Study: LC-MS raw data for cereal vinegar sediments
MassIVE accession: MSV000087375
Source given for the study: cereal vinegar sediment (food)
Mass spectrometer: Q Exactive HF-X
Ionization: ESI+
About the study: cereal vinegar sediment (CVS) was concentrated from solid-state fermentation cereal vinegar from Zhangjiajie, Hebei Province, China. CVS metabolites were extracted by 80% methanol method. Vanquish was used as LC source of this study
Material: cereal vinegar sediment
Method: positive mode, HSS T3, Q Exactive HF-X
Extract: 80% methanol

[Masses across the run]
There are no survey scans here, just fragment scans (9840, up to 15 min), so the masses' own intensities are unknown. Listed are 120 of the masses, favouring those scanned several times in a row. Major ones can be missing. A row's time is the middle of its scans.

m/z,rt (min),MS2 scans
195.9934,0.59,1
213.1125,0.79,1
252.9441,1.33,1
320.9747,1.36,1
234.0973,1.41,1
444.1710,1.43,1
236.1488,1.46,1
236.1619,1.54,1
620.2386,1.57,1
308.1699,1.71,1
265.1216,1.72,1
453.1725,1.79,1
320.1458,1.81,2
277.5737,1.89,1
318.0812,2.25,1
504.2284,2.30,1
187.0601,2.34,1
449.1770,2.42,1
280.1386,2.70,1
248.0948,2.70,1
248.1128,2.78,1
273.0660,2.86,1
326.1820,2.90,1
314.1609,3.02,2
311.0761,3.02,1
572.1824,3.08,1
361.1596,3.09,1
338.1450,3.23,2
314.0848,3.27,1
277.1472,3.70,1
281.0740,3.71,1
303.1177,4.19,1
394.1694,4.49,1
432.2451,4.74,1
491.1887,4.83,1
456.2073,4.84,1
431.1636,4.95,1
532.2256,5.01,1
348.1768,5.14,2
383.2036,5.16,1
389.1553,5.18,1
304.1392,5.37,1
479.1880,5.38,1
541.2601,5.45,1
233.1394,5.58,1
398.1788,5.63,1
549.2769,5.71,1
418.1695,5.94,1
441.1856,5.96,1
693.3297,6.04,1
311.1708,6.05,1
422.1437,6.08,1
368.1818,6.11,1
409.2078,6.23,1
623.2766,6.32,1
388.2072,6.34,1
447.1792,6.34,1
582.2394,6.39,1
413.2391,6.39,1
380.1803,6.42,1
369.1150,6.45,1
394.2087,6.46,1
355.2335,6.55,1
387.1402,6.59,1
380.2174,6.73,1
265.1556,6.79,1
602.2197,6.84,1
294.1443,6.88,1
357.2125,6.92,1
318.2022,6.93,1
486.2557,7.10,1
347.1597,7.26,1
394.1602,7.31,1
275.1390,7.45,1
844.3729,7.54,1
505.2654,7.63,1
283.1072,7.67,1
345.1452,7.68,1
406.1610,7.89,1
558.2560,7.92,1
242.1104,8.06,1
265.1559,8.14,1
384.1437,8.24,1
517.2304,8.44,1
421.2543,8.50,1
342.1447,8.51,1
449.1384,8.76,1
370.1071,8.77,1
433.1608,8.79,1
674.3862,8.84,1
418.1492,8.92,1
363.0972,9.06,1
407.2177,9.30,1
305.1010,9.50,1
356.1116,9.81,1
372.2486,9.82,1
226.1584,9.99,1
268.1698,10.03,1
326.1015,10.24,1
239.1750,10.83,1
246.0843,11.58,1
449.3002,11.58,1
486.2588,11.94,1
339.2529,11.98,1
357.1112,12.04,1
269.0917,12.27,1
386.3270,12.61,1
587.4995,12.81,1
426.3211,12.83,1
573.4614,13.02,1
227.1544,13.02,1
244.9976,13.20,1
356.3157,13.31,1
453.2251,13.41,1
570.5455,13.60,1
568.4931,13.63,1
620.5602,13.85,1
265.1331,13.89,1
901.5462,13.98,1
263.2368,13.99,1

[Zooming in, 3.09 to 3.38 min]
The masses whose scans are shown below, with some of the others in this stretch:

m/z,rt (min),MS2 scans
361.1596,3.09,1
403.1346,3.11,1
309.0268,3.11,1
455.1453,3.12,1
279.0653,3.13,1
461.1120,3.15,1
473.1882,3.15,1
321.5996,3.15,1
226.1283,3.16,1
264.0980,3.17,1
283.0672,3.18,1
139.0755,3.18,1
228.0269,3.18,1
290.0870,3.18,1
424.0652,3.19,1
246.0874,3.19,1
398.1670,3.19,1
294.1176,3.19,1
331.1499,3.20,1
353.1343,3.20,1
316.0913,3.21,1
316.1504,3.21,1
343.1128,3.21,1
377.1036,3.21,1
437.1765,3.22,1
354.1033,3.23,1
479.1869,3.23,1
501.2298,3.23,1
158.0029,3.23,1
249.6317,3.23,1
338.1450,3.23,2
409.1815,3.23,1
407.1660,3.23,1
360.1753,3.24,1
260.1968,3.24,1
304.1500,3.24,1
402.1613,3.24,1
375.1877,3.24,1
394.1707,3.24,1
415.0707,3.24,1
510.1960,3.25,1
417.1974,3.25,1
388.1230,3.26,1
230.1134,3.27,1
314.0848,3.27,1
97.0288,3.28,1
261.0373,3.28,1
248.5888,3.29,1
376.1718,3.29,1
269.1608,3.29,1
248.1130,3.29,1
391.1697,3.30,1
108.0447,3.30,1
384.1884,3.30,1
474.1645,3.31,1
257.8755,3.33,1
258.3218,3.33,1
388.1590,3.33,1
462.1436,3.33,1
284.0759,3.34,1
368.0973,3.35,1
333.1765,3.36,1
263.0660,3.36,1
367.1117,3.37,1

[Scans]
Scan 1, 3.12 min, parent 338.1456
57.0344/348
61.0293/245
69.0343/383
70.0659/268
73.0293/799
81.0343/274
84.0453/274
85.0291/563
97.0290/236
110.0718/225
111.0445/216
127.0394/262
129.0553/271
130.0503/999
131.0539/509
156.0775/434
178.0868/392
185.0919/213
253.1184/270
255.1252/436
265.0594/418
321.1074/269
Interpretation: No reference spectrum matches. Ranked ion formulas (unconfirmed): C14H20N5O5+ 0.46; C14H28NO4S2+ 0.15. By mass alone: 156.0775 C6H10N3O2+, 130.0503 C5H8NO3+, 129.0553 C6H9O3+, 127.0394 C6H7O3+, 111.0445 C6H7O2+, 110.0718 C5H8N3+, 97.0290 C5H5O2+, 85.0291 C4H5O2+, 84.0453 C4H6NO+, 81.0343 C5H5O+, 73.0293 C3H5O2+, 70.0659 C4H8N+, 69.0343 C4H5O+. Often a marker: 110.0718 (histidine immonium), 84.0453 (glutamate or glutamine fragment), 70.0659 (proline immonium); isomers are possible.

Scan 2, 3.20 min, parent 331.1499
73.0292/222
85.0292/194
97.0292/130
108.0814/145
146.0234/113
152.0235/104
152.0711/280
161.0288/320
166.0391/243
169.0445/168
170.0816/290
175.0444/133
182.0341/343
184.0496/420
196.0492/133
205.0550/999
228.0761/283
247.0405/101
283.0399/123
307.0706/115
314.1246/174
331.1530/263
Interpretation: The ion is C14H23N2O7+. This scan alone may not settle the call.

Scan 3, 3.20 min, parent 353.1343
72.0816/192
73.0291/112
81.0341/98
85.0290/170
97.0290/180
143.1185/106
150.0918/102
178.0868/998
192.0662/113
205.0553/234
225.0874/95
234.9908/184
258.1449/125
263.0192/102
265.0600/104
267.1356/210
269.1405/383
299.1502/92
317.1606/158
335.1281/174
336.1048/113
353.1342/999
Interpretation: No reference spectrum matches. Ranked ion formulas (unconfirmed): C16H21N2O7+ 0.81. The first would be C16H20N2O7 as [M+H]+. If C16H21N2O7+: assigned product ions: 269.1405 C14H21O5+, 267.1356 C13H19N2O4+, 225.0874 C10H13N2O4+, 192.0662 C10H10NO3+, 178.0868 C10H12NO2+, 150.0918 C9H12NO+, 143.1185 C7H15N2O+, 97.0290 C5H5O2+, 85.0290 C4H5O2+, 81.0341 C5H5O+, 73.0291 C3H5O2+, 72.0816 C4H10N+. Mass differences fit C3H2O3 to 267.1356.

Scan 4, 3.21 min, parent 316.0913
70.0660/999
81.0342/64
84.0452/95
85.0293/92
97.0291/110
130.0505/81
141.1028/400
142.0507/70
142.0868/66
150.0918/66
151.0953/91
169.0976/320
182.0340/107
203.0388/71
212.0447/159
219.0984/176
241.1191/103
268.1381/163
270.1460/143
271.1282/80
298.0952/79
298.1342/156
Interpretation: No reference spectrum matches. Formula: undetermined. By mass alone: 169.0976 C8H13N2O2+, 150.0918 C9H12NO+, 142.0868 C7H12NO2+, 142.0507 C6H8NO3+, 141.1028 C7H13N2O+, 130.0505 C5H8NO3+, 97.0291 C5H5O2+, 85.0293 C4H5O2+, 84.0452 C4H6NO+, 81.0342 C5H5O+, 70.0660 C4H8N+. Often a marker: 70.0660 (proline immonium); isomers are possible.

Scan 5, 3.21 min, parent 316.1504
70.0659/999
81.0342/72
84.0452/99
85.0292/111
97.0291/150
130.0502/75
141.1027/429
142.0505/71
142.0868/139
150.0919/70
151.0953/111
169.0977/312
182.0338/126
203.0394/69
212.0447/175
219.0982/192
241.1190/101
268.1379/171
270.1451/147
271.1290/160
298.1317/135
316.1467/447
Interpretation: [M+H]+ of C13H21N3O6; a weak lead is Pro-Ala-Glu, CC(NC(=O)C1CCCN1)C(=O)NC(CCC(=O)O)C(=O)O or something close to it. Confidence 0.51.
Assigned peaks: 241.1190: C11H17N2O4+ (C2H5NO2 lost); 219.0982: C8H15N2O5+ (C5H7NO lost); 212.0447: C8H8N2O5+•; 182.0338: C7H6N2O4+•; 169.0977: C8H13N2O2+; 150.0919: C9H12NO+; 142.0868: C7H12NO2+; 142.0505: C6H8NO3+; 141.1027: C7H13N2O+; 130.0502: C5H8NO3+; 97.0291: C5H5O2+; 85.0292: C4H5O2+; 84.0452: C4H6NO+; 81.0342: C5H5O+; 70.0659: C4H8N+
Possible structures for C13H21N3O6 [M+H]+ (probability): 18% Pro-Ala-Glu, CC(NC(=O)C1CCCN1)C(=O)NC(CCC(=O)O)C(=O)O; 82% other

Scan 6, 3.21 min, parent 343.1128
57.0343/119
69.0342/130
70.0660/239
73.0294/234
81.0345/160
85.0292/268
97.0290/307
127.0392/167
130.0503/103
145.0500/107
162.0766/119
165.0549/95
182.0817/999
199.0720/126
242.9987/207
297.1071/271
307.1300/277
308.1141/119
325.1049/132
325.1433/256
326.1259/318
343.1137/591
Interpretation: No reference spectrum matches. Formula: undetermined. Mass differences fit H2O to 325.1049. By mass alone: 162.0766 C6H12NO4+, 145.0500 C6H9O4+, 130.0503 C5H8NO3+, 127.0392 C6H7O3+, 97.0290 C5H5O2+, 85.0292 C4H5O2+, 69.0342 C4H5O+.

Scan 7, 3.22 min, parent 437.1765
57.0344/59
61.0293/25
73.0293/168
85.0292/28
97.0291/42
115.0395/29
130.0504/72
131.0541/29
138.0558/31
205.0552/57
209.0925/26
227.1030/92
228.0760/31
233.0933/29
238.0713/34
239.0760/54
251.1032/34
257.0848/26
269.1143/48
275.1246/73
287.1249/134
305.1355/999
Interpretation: Likely formula C17H28N2O11 ([M+H]+, ion C17H29N2O11+). Confidence 0.71.
Assigned peaks: 305.1355: C12H21N2O7+; 287.1249: C12H19N2O6+; 275.1246: C11H19N2O6+; 269.1143: C12H17N2O5+; 227.1030: C10H15N2O4+; 130.0504: C5H8NO3+; 97.0291: C5H5O2+; 73.0293: C3H5O2+; 57.0344: C3H5O+

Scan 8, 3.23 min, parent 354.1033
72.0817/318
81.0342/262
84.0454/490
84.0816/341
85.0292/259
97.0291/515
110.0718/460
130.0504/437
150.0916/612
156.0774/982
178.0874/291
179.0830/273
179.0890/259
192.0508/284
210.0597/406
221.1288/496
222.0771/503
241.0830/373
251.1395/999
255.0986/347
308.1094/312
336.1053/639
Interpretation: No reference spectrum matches. Formula: undetermined. Mass differences fit C6H10O5 to 192.0508. By mass alone: 156.0774 C6H10N3O2+, 150.0916 C9H12NO+, 130.0504 C5H8NO3+, 110.0718 C5H8N3+, 97.0291 C5H5O2+, 85.0292 C4H5O2+, 84.0816 C5H10N+, 81.0342 C5H5O+. Often a marker: 110.0718 (histidine immonium), 84.0816 (lysine or pipecolate immonium); isomers are possible.

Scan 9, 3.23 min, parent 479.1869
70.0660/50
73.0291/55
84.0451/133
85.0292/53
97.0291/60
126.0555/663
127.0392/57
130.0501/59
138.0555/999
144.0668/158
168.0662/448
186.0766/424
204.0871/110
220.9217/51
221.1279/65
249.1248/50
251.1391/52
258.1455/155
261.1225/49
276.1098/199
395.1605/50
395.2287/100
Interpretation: Likely (NAG)(NAM)-None, CC(=O)NC1C(OC2C(CO)OC(O)C(NC(C)=O)C2OC(C)C(=O)O)OC(CO)C(O)C1O or a close isomer (C19H32N2O13, [M+H-H2O]+). Confidence 0.78. Likely class: Organooxygen compounds.
Assigned peaks: 276.1098: C11H18NO7+; 249.1248: C13H17N2O3+; 204.0871: C8H14NO5+; 186.0766: C8H12NO4+; 168.0662: C8H10NO3+; 144.0668: C6H10NO3+; 138.0555: C7H8NO2+; 130.0501: C5H8NO3+; 127.0392: C6H7O3+; 126.0555: C6H8NO2+; 97.0291: C5H5O2+; 85.0292: C4H5O2+; 84.0451: C4H6NO+; 73.0291: C3H5O2+; 70.0660: C4H8N+
Possible structures (probability): 23% (NAG)(NAM)-None, CC(=O)NC1C(OC2C(CO)OC(O)C(NC(C)=O)C2OC(C)C(=O)O)OC(CO)C(O)C1O as [M+H-H2O]+; 7% (NAG)(anNAM)-None, CC(=O)NC1C(OC2C3COC(O3)C(NC(C)=O)C2OC(C)C(=O)O)OC(CO)C(O)C1O as [M+H]+; 7% beta-MurNAc-(1->4)-GlcpNAc, CC(=O)NC1C(O)OC(CO)C(OC2OC(CO)C(O)C(OC(C)C(=O)O)C2NC(C)=O)C1O as [M+H-H2O]+; 3% CC(=O)NC1C(OC(=O)C(C)OC2C(O)C(CO)OC(O)C2NC(C)=O)OC(CO)C(O)C1O as [M+H-H2O]+; 60% other

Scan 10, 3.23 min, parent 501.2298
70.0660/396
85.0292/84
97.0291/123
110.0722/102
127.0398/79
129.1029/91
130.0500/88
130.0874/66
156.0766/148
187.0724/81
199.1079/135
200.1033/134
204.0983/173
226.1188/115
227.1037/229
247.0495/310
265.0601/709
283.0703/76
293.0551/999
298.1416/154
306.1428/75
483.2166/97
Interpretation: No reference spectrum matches. Formula: undetermined. By mass alone: 130.0500 C5H8NO3+, 129.1029 C6H13N2O+, 127.0398 C6H7O3+, 110.0722 C5H8N3+, 97.0291 C5H5O2+, 85.0292 C4H5O2+, 70.0660 C4H8N+. Often a marker: 70.0660 (proline immonium); isomers are possible.

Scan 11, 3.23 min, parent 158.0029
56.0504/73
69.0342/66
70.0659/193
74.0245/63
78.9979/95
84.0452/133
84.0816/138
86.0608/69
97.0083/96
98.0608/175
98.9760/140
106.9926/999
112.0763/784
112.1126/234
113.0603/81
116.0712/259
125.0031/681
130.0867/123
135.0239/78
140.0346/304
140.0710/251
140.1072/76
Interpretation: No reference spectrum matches. Formula: undetermined. By mass alone: 69.0342 C4H5O+.

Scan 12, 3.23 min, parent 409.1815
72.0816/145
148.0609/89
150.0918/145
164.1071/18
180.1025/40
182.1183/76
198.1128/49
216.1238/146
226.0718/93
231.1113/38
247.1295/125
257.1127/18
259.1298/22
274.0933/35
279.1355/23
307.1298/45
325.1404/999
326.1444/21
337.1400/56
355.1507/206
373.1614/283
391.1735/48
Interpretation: Likely formula C16H28N2O10 ([M+H]+, ion C16H29N2O10+). Confidence 0.96. Likely class: Carboxylic acids and derivatives.
Assigned peaks: 391.1735: C16H27N2O9+ (H2O lost); 373.1614: C16H25N2O8+ (2 H2O lost); 355.1507: C16H23N2O7+ (3 H2O lost); 337.1400: C16H21N2O6+; 325.1404: C15H21N2O6+; 307.1298: C15H19N2O5+; 247.1295: C10H19N2O5+; 216.1238: C10H18NO4+; 198.1128: C10H16NO3+; 182.1183: C10H16NO2+; 180.1025: C10H14NO2+; 150.0918: C9H12NO+; 148.0609: C5H10NO4+; 72.0816: C4H10N+
Possible structures for C16H28N2O10 [M+H]+ (probability): 11% N-(1-deoxyfructos-1-yl)-valyl-glutamate, CC(C)C(NCC1(O)OCC(O)C(O)C1O)C(=O)NC(CCC(=O)O)C(=O)O; 3% N-(1-deoxyfructos-1-yl)-isoleucyl-aspartate, CCC(C)C(NCC1(O)OCC(O)C(O)C1O)C(=O)NC(CC(=O)O)C(=O)O; 3% CC(C)C(NCC(=O)C(O)C(O)C(O)CO)C(=O)NC(CCC(=O)O)C(=O)O (in silico); 83% other

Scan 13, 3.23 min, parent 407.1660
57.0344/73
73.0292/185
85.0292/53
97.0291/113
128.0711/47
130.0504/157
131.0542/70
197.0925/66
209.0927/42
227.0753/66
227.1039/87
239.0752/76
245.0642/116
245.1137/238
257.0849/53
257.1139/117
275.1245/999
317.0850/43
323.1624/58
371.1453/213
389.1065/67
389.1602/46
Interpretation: Likely formula C16H26N2O10 ([M+H]+, ion C16H27N2O10+). Confidence 0.97.
Assigned peaks: 371.1453: C16H23N2O8+ (2 H2O lost); 275.1245: C11H19N2O6+; 257.1139: C11H17N2O5+; 245.1137: C10H17N2O5+; 227.1039: C10H15N2O4+; 209.0927: C10H13N2O3+; 197.0925: C9H13N2O3+; 130.0504: C5H8NO3+; 128.0711: C6H10NO2+; 97.0291: C5H5O2+; 85.0292: C4H5O2+; 73.0292: C3H5O2+; 57.0344: C3H5O+

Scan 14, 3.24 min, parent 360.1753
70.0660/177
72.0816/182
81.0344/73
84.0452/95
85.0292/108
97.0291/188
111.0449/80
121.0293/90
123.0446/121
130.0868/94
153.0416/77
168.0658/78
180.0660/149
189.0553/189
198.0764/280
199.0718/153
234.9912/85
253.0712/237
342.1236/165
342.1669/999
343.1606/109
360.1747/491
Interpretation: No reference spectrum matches. Ranked ion formulas (unconfirmed): C15H26N3O7+ 0.75. The first would be C15H25N3O7 as [M+H]+. If C15H26N3O7+: assigned ions: 342.1669 C15H24N3O6+, 253.0712 C12H13O6+, 199.0718 C8H11N2O4+, 198.0764 C9H12NO4+, 189.0553 C11H9O3+, 180.0660 C9H10NO3+, 168.0658 C8H10NO3+, 130.0868 C6H12NO2+, 123.0446 C7H7O2+, 121.0293 C7H5O2+, 111.0449 C6H7O2+, 97.0291 C5H5O2+, 85.0292 C4H5O2+, 84.0452 C4H6NO+, 81.0344 C5H5O+, 72.0816 C4H10N+, 70.0660 C4H8N+. Mass differences fit H2O to 342.1669.

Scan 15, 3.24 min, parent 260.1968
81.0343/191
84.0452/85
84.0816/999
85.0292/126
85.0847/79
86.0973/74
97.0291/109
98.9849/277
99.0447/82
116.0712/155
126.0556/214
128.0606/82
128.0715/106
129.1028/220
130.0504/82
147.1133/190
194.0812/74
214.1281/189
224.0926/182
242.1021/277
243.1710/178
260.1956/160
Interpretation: Likely formula C12H25N3O3 ([M+H]+, ion C12H26N3O3+). Confidence 0.98.
Assigned peaks: 260.1956: precursor; 243.1710: C12H23N2O3+ (NH3 lost); 147.1133: C6H15N2O2+; 130.0504: C5H8NO3+; 129.1028: C6H13N2O+; 128.0715: C6H10NO2+; 126.0556: C6H8NO2+; 116.0712: C5H10NO2+; 99.0447: C5H7O2+; 97.0291: C5H5O2+; 86.0973: C5H12N+; 85.0292: C4H5O2+; 84.0816: C5H10N+; 84.0452: C4H6NO+; 81.0343: C5H5O+

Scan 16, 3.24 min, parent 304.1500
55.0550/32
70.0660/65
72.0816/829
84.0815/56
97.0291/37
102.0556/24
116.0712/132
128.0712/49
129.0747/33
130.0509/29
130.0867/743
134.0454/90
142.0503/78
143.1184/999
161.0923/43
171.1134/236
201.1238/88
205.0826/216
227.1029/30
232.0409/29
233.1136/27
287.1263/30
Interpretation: Likely formula C12H21N3O6 ([M+H]+, ion C12H22N3O6+). Confidence 1.00.
Assigned peaks: 205.0826: C7H13N2O5+ (C5H9NO lost); 201.1238: C9H17N2O3+; 171.1134: C8H15N2O2+; 161.0923: C6H13N2O3+; 143.1184: C7H15N2O+; 142.0503: C6H8NO3+; 134.0454: C4H8NO4+; 130.0867: C6H12NO2+; 128.0712: C6H10NO2+; 116.0712: C5H10NO2+; 84.0815: C5H10N+; 72.0816: C4H10N+; 70.0660: C4H8N+

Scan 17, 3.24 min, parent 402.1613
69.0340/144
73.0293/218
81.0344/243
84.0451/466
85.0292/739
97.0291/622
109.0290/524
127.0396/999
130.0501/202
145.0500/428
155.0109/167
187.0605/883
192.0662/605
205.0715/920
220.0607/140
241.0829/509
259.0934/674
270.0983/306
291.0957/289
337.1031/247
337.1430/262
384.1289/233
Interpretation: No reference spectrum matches. Formula: undetermined. By mass alone: 145.0500 C6H9O4+, 130.0501 C5H8NO3+, 127.0396 C6H7O3+, 109.0290 C6H5O2+, 97.0291 C5H5O2+, 85.0292 C4H5O2+, 84.0451 C4H6NO+, 81.0344 C5H5O+, 73.0293 C3H5O2+, 69.0340 C4H5O+. Often a marker: 84.0451 (glutamate or glutamine fragment); isomers are possible.

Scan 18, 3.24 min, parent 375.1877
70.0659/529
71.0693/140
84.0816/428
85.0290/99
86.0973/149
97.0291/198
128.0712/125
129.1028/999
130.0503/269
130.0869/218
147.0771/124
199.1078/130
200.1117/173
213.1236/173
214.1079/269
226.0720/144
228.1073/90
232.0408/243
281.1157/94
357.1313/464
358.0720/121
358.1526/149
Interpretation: Best ion formula, uncertain: C15H27N4O7+. The call may need more than this one scan. Confidence 0.60.
Assigned peaks: 226.0720: C10H12NO5+; 214.1079: C10H16NO4+; 213.1236: C10H17N2O3+; 199.1078: C9H15N2O3+; 147.0771: C5H11N2O3+; 130.0869: C6H12NO2+; 130.0503: C5H8NO3+; 129.1028: C6H13N2O+; 128.0712: C6H10NO2+; 97.0291: C5H5O2+; 86.0973: C5H12N+; 85.0290: C4H5O2+; 84.0816: C5H10N+; 70.0659: C4H8N+

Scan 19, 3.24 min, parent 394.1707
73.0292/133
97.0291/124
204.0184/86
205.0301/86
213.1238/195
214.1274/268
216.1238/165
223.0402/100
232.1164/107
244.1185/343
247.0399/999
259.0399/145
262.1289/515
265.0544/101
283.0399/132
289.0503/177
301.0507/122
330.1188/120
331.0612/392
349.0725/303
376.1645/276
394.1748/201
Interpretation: The ion is C16H28NO10+. This scan alone may not settle the call. Much of the strong signal is not assigned to this ion.

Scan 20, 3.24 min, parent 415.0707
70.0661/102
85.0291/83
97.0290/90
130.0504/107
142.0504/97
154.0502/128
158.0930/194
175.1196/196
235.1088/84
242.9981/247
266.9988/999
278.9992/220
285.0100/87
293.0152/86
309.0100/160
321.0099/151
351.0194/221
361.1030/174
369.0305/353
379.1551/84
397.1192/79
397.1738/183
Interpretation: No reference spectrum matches. Ranked ion formulas (unconfirmed): C18H15N4O6S+ 0.39. Mass differences fit C2H6O to 369.0305. By mass alone: 158.0930 C6H12N3O2+, 154.0502 C7H8NO3+, 142.0504 C6H8NO3+, 130.0504 C5H8NO3+, 97.0290 C5H5O2+, 85.0291 C4H5O2+.

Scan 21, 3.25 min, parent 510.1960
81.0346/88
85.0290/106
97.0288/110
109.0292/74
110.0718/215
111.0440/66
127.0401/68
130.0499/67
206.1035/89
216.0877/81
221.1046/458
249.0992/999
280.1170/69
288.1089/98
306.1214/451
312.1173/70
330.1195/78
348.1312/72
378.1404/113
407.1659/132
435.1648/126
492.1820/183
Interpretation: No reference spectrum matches. Formula: undetermined. By mass alone: 127.0401 C6H7O3+, 110.0718 C5H8N3+, 109.0292 C6H5O2+, 97.0288 C5H5O2+, 85.0290 C4H5O2+. Often a marker: 110.0718 (histidine immonium); isomers are possible.

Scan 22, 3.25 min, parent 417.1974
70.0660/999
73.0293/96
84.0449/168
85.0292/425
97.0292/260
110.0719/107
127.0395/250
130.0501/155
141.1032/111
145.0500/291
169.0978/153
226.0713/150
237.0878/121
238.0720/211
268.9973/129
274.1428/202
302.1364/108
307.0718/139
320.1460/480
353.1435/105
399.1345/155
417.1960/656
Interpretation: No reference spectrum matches. Ranked ion formulas (unconfirmed): C17H29N4O8+ 0.82. The first would be C17H28N4O8 as [M+H]+. If C17H29N4O8+: fragment formulas: 320.1460 C12H22N3O7+, 302.1364 C12H20N3O6+, 238.0720 C11H12NO5+, 237.0878 C11H13N2O4+, 226.0713 C10H12NO5+, 169.0978 C8H13N2O2+, 145.0500 C6H9O4+, 141.1032 C7H13N2O+, 130.0501 C5H8NO3+, 127.0395 C6H7O3+, 110.0719 C5H8N3+, 97.0292 C5H5O2+, 85.0292 C4H5O2+, 84.0449 C4H6NO+, 73.0293 C3H5O2+, 70.0660 C4H8N+.

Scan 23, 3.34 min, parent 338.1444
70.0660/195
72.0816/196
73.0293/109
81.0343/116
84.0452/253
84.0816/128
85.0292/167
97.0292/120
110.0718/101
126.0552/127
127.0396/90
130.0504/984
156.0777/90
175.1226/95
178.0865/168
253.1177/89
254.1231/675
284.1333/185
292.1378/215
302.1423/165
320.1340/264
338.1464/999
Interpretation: Best ion formula, uncertain: C13H24NO9+. Another ion of the same compound would help confirm this. Confidence 0.55.
Assigned peaks: 338.1464: precursor; 178.0865: C10H12NO2+; 130.0504: C5H8NO3+; 127.0396: C6H7O3+; 126.0552: C6H8NO2+; 97.0292: C5H5O2+; 85.0292: C4H5O2+; 84.0816: C5H10N+; 84.0452: C4H6NO+; 81.0343: C5H5O+; 73.0293: C3H5O2+; 72.0816: C4H10N+; 70.0660: C4H8N+

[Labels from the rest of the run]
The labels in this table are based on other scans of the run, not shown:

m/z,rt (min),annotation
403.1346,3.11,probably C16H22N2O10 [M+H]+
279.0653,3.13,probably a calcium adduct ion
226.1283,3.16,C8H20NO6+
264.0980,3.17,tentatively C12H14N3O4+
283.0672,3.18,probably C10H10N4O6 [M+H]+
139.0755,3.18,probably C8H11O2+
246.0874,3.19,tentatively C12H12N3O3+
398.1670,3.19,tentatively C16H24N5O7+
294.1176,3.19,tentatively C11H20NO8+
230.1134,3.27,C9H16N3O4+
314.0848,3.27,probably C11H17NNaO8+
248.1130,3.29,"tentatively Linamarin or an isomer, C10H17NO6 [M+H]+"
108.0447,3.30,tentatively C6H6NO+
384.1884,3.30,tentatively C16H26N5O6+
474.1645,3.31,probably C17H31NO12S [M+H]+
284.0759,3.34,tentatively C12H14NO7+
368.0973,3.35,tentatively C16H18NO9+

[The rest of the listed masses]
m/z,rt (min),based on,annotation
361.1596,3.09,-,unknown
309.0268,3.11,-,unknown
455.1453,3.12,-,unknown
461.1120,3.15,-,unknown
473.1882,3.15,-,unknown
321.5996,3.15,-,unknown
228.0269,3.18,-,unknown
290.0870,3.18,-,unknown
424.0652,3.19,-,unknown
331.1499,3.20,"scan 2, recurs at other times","probably C14H23N2O7+ (perhaps background, or a peak's tail)"
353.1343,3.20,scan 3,unknown
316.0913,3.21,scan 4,unknown
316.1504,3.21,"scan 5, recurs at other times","tentatively Pro-Ala-Glu or an isomer, C13H21N3O6 [M+H]+ (perhaps background, or a peak's tail)"
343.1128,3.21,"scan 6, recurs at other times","unknown (perhaps background, or a peak's tail)"
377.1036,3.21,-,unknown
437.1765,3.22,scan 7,probably C17H28N2O11 [M+H]+
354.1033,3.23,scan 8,unknown
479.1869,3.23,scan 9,"likely (NAG)(NAM)-None or an isomer, C19H32N2O13 [M+H-H2O]+"
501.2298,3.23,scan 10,unknown
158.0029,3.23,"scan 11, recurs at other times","unknown (perhaps background, or a peak's tail)"
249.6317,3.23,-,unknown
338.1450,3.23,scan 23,tentatively C13H24NO9+
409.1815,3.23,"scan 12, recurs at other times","probably C16H28N2O10 [M+H]+ (perhaps background, or a peak's tail)"
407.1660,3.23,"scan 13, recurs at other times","probably C16H26N2O10 [M+H]+ (perhaps background, or a peak's tail)"
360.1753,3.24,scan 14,unknown
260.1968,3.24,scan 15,probably C12H25N3O3 [M+H]+
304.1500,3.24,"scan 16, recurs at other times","probably C12H21N3O6 [M+H]+ (perhaps background, or a peak's tail)"
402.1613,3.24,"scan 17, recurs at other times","unknown (perhaps background, or a peak's tail)"
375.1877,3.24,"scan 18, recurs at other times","tentatively C15H27N4O7+ (perhaps background, or a peak's tail)"
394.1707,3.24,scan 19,probably C16H28NO10+ (the spectrum may be mixed)
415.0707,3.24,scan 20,unknown
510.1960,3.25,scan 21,unknown
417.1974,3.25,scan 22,unknown
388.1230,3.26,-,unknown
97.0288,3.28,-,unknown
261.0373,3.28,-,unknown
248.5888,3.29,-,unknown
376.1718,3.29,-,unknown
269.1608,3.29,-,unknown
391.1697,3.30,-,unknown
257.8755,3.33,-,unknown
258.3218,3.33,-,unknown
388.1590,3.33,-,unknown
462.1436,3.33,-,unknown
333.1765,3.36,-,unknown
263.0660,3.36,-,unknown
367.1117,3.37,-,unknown